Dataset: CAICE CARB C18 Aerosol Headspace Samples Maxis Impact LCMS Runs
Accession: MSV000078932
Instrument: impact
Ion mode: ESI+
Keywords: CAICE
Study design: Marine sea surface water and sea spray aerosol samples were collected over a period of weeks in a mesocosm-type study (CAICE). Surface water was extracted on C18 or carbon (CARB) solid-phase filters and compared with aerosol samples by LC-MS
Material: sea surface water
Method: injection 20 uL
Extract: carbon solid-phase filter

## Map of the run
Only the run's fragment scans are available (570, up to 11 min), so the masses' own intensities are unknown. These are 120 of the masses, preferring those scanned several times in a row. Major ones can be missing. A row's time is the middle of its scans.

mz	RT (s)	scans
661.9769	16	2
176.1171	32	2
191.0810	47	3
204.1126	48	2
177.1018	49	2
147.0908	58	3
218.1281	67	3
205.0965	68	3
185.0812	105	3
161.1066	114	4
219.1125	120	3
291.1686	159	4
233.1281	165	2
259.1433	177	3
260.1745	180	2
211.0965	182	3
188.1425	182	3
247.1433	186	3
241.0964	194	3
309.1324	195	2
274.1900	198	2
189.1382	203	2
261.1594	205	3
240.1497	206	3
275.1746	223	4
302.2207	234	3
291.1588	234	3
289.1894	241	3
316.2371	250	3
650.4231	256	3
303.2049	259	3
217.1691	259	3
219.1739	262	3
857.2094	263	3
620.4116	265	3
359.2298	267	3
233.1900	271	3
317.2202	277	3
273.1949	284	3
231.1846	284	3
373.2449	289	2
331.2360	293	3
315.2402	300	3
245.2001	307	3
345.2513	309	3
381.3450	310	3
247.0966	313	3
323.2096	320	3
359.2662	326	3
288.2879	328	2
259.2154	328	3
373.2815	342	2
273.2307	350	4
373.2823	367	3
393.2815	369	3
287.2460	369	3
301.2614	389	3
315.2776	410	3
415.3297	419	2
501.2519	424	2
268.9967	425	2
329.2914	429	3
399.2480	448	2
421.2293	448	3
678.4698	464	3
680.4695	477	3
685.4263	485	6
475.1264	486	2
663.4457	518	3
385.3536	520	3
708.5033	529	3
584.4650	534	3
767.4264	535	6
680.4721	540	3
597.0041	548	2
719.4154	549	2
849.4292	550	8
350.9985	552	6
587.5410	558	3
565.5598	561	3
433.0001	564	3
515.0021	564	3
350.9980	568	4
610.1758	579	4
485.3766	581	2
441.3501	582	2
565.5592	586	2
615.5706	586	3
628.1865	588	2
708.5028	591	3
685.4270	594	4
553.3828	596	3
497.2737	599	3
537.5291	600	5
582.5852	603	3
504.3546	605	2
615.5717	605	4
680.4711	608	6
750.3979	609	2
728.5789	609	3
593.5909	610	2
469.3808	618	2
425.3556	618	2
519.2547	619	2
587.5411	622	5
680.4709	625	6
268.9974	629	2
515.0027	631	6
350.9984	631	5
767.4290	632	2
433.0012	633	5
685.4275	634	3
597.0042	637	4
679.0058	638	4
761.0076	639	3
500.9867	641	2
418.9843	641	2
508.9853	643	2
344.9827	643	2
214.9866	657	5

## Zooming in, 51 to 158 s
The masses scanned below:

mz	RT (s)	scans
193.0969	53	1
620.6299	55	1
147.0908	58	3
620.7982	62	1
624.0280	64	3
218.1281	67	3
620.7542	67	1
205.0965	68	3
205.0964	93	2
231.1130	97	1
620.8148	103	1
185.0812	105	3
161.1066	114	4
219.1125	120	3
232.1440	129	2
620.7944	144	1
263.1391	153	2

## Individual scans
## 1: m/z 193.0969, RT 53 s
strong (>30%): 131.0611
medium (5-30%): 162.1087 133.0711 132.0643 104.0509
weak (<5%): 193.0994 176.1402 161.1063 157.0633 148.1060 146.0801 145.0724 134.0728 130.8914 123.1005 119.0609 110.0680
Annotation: Best ion formula, uncertain: C10H13N2O2+. This scan alone may not settle the call.
Peaks:
193.0994 = C10H13N2O2+ (precursor)
131.0611 = C8H7N2+ loss of C2H6O2
104.0509 = C7H6N+ loss of C3H7NO2

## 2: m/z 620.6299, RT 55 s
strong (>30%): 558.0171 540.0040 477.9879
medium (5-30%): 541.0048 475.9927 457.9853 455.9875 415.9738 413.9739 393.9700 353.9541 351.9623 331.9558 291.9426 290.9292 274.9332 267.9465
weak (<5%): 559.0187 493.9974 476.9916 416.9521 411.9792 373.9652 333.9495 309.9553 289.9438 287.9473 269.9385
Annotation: Likely inorganic or metal-containing ion.

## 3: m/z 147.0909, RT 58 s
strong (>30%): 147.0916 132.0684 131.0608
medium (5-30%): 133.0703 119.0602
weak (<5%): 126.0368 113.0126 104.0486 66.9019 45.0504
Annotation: Precursor loses C2H4 to 119.0602. Ranked ion formulas (unconfirmed): C9H11N2+, score 0.81. If right, neutral C9H10N2, [M+H]+. If C9H11N2+: assigned product ions: 131.0608 C8H7N2+, 119.0602 C7H7N2+. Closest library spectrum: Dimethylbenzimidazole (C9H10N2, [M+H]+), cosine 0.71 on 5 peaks; too weak to name it.

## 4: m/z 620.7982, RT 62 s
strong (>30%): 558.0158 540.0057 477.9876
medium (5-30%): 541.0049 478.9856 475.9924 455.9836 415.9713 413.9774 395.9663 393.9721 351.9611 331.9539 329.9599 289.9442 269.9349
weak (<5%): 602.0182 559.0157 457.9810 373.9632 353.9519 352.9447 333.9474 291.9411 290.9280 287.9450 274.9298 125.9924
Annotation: Likely inorganic or metal-containing ion.

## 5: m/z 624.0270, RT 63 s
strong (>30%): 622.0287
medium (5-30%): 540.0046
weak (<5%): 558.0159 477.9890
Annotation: Likely inorganic or metal-containing ion. This scan alone may not settle the call.

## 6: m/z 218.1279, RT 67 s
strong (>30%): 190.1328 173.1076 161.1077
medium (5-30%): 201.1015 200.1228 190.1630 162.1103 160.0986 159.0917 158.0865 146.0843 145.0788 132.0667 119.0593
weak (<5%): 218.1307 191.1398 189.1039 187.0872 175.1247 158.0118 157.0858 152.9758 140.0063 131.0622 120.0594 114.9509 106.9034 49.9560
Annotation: Best ion formula, uncertain: C12H16N3O+.
Peaks:
218.1307 = C12H16N3O+ (precursor)
201.1015 = C12H13N2O+ loss of NH3
190.1328 = C11H16N3+ loss of CO
189.1039 = C11H13N2O+ loss of CH3N
173.1076 = C11H13N2+ loss of CH3NO
161.1077 = C10H13N2+ loss of C2H3NO
159.0917 = C10H11N2+ loss of C2H5NO
131.0622 = C8H7N2+ loss of C4H9NO
119.0593 = C7H7N2+ loss of C5H9NO

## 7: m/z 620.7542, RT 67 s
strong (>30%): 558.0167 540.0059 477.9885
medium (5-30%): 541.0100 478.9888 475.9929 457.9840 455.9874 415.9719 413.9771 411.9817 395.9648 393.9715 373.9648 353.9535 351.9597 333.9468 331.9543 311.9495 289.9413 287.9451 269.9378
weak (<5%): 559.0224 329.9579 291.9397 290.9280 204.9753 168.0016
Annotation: Likely inorganic or metal-containing ion.

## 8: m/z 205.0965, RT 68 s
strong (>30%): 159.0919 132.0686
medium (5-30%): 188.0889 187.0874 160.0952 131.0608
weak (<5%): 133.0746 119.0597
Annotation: Tentatively 4-(1H-benzimidazol-2-yl)butanoic acid, O=C(O)CCCc1nc2ccccc2[nH]1 (C11H12N2O2, [M+H]+). Class: Benzimidazoles.
Peaks:
187.0874 = C11H11N2O+ loss of H2O
159.0919 = C10H11N2+ loss of CH2O2
131.0608 = C8H7N2+ loss of C3H6O2
119.0597 = C7H7N2+ loss of C4H6O2
Chance of each structure for C11H12N2O2 [M+H]+:
4-(1H-benzimidazol-2-yl)butanoic acid, O=C(O)CCCc1nc2ccccc2[nH]1: 0.61
4-(1H-pyrrolo[3,2-c]pyridin-4-yl)butanoic acid, O=C(O)CCCc1nccc2[nH]ccc12: 0.09
something else: 0.30

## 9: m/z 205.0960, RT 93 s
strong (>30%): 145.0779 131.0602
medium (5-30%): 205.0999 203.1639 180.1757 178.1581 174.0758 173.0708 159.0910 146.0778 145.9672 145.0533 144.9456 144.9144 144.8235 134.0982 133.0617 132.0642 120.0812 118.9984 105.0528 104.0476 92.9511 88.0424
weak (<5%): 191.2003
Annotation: Ion C11H13N2O2+, likely [M+H]+ of C11H12N2O2; structure open.
Peaks:
173.0708 = C10H9N2O+ loss of CH4O
159.0910 = C10H11N2+ loss of CH2O2
145.0779 = C9H9N2+ loss of C2H4O2
134.0982 = C9H12N+ loss of C2HNO2
131.0602 = C8H7N2+ loss of C3H6O2
120.0812 = C8H10N+ loss of C3H3NO2
104.0476 = C7H6N+ loss of C4H7NO2

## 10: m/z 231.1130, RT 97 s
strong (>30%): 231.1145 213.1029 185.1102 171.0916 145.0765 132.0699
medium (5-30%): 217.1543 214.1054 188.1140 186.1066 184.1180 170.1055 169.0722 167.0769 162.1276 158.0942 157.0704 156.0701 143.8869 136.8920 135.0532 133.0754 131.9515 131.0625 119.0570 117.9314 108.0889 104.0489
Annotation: Best ion formula, uncertain: C13H15N2O2+.

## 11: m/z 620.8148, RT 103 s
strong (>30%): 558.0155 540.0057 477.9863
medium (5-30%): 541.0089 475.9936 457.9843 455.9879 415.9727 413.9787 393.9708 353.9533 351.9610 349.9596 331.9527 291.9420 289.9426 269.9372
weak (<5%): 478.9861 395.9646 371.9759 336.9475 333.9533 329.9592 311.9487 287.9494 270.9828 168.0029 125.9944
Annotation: Likely inorganic or metal-containing ion.

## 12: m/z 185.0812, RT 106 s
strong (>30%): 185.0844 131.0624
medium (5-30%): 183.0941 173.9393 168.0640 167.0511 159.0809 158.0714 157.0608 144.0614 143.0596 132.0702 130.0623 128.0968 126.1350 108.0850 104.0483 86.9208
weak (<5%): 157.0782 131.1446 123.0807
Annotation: Best ion formula, uncertain: C10H9N4+. This scan alone may not settle the call.

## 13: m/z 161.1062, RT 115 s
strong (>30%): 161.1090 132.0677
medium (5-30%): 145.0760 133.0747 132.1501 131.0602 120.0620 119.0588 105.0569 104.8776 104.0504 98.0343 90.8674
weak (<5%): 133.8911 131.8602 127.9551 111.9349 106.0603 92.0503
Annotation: Ion C10H13N2+, likely [M+H]+ of C10H12N2; structure open.
Peaks:
161.1090 = C10H13N2+ (precursor)
145.0760 = C9H9N2+ loss of CH4
133.0747 = C8H9N2+ loss of C2H4
131.0602 = C8H7N2+ loss of C2H6
119.0588 = C7H7N2+ loss of C3H6
104.0504 = C7H6N+ loss of C3H7N
Chance of each structure for C10H12N2 [M+H]+:
2-propyl-1H-benzimidazole, CCCc1nc2ccccc2[nH]1: 0.24
something else: 0.76

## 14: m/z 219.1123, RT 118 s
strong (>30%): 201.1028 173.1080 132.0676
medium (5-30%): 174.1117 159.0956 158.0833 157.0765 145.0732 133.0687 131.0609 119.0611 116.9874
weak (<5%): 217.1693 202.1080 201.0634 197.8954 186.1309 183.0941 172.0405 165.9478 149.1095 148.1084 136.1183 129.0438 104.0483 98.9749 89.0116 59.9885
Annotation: Tentatively 5-(1H-benzimidazol-2-yl)pentanoic acid, O=C(O)CCCCc1nc2ccccc2[nH]1 (C12H14N2O2, [M+H]+).
Peaks:
201.1028 = C12H13N2O+ loss of H2O
173.1080 = C11H13N2+ loss of CH2O2
157.0765 = C10H9N2+ loss of C2H6O2
131.0609 = C8H7N2+ loss of C4H8O2
129.0438 = C8H5N2+ loss of C4H10O2
119.0611 = C7H7N2+ loss of C5H8O2
104.0483 = C7H6N+ loss of C5H9NO2
Chance of each structure for C12H14N2O2 [M+H]+:
5-(1H-benzimidazol-2-yl)pentanoic acid, O=C(O)CCCCc1nc2ccccc2[nH]1: 0.53
5-pyrazolo[1,5-a]pyridin-2-ylpentanoic acid, O=C(O)CCCCc1cc2ccccn2n1: 0.03
something else: 0.44

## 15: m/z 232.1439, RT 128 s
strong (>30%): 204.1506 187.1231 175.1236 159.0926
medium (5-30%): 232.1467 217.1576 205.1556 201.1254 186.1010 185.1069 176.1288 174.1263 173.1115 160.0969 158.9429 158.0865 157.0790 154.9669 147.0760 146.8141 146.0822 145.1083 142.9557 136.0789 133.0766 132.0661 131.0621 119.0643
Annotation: Precursor loses CO to 204.1506, CH3NO to 187.1231. Ranked ion formulas (unconfirmed): C13H18N3O+, score 0.73. If right, neutral C13H17N3O, [M+H]+. If C13H18N3O+: fragment formulas: 204.1506 C12H18N3+, 187.1231 C12H15N2+, 186.1010 C11H12N3+, 185.1069 C12H13N2+, 175.1236 C11H15N2+, 174.1263 C12H16N+, 159.0926 C10H11N2+, 133.0766 C8H9N2+, 131.0621 C8H7N2+. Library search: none.

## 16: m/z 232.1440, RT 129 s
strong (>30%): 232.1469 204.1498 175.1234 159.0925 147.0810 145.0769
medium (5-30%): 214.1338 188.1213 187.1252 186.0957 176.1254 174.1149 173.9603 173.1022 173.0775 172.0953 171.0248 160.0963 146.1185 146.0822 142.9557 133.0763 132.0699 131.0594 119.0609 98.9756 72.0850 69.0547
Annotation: Best ion formula, uncertain: C13H18N3O+.
Peaks:
232.1469 = C13H18N3O+ (precursor)
214.1338 = C13H16N3+ loss of H2O
204.1498 = C12H18N3+ loss of CO
187.1252 = C12H15N2+ loss of CH3NO
175.1234 = C11H15N2+ loss of C2H3NO
159.0925 = C10H11N2+ loss of C3H7NO
147.0810 = C10H11O+ loss of C3H7N3
145.0769 = C9H9N2+ loss of C4H9NO
133.0763 = C8H9N2+ loss of C5H9NO
131.0594 = C8H7N2+ loss of C5H11NO
119.0609 = C7H7N2+ loss of C6H11NO
Chance of each structure for C13H17N3O [M+H]+:
Cc1nc2ccc(C(C)(C)CNC=O)cc2[nH]1: 0.09
2-amino-1-(1-methyl-2-propan-2-ylbenzimidazol-5-yl)ethanone, CC(C)c1nc2cc(C(=O)CN)ccc2n1C: 0.04
something else: 0.87

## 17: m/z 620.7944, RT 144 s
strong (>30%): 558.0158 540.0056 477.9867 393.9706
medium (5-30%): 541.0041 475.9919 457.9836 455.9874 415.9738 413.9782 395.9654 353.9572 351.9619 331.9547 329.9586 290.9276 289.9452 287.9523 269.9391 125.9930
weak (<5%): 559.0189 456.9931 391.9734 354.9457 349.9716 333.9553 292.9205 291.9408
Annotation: Likely inorganic or metal-containing ion.

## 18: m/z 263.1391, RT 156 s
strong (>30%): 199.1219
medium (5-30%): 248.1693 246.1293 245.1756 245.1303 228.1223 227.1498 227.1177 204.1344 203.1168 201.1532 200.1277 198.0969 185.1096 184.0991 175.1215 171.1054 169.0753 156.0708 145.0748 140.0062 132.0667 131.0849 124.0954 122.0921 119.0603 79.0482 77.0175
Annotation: Best ion formula, uncertain: C14H19N2O3+.
Peaks:
245.1303 = C14H17N2O2+ loss of H2O
227.1177 = C14H15N2O+ loss of 2 H2O
203.1168 = C12H15N2O+ loss of C2H4O2
199.1219 = C13H15N2+ loss of CH2O2 + H2O
175.1215 = C11H15N2+ loss of C3H4O3
169.0753 = C11H9N2+
145.0748 = C9H9N2+ loss of C5H10O3
132.0667 = C5H10NO3+ loss of C9H9N
131.0849 = C10H11+ loss of C4H8N2O3
119.0603 = C7H7N2+ loss of C7H12O3

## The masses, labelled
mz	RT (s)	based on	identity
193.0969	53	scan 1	tentatively C10H13N2O2+
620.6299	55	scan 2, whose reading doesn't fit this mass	no label
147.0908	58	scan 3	no label
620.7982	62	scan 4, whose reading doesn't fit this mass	no label
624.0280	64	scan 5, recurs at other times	probably an inorganic or metal-containing ion (perhaps background, or a peak's tail)
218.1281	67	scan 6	tentatively C12H16N3O+
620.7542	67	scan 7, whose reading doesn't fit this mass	no label
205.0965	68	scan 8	tentatively 4-(1H-benzimidazol-2-yl)butanoic acid, C11H12N2O2 [M+H]+
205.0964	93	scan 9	probably C11H12N2O2 [M+H]+
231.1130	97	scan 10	tentatively C13H15N2O2+
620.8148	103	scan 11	probably an inorganic or metal-containing ion
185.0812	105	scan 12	tentatively C10H9N4+
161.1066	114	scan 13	probably C10H12N2 [M+H]+
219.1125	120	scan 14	tentatively 5-(1H-benzimidazol-2-yl)pentanoic acid, C12H14N2O2 [M+H]+
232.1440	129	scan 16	tentatively C13H18N3O+
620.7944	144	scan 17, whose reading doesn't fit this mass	no label
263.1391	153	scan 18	tentatively C14H19N2O3+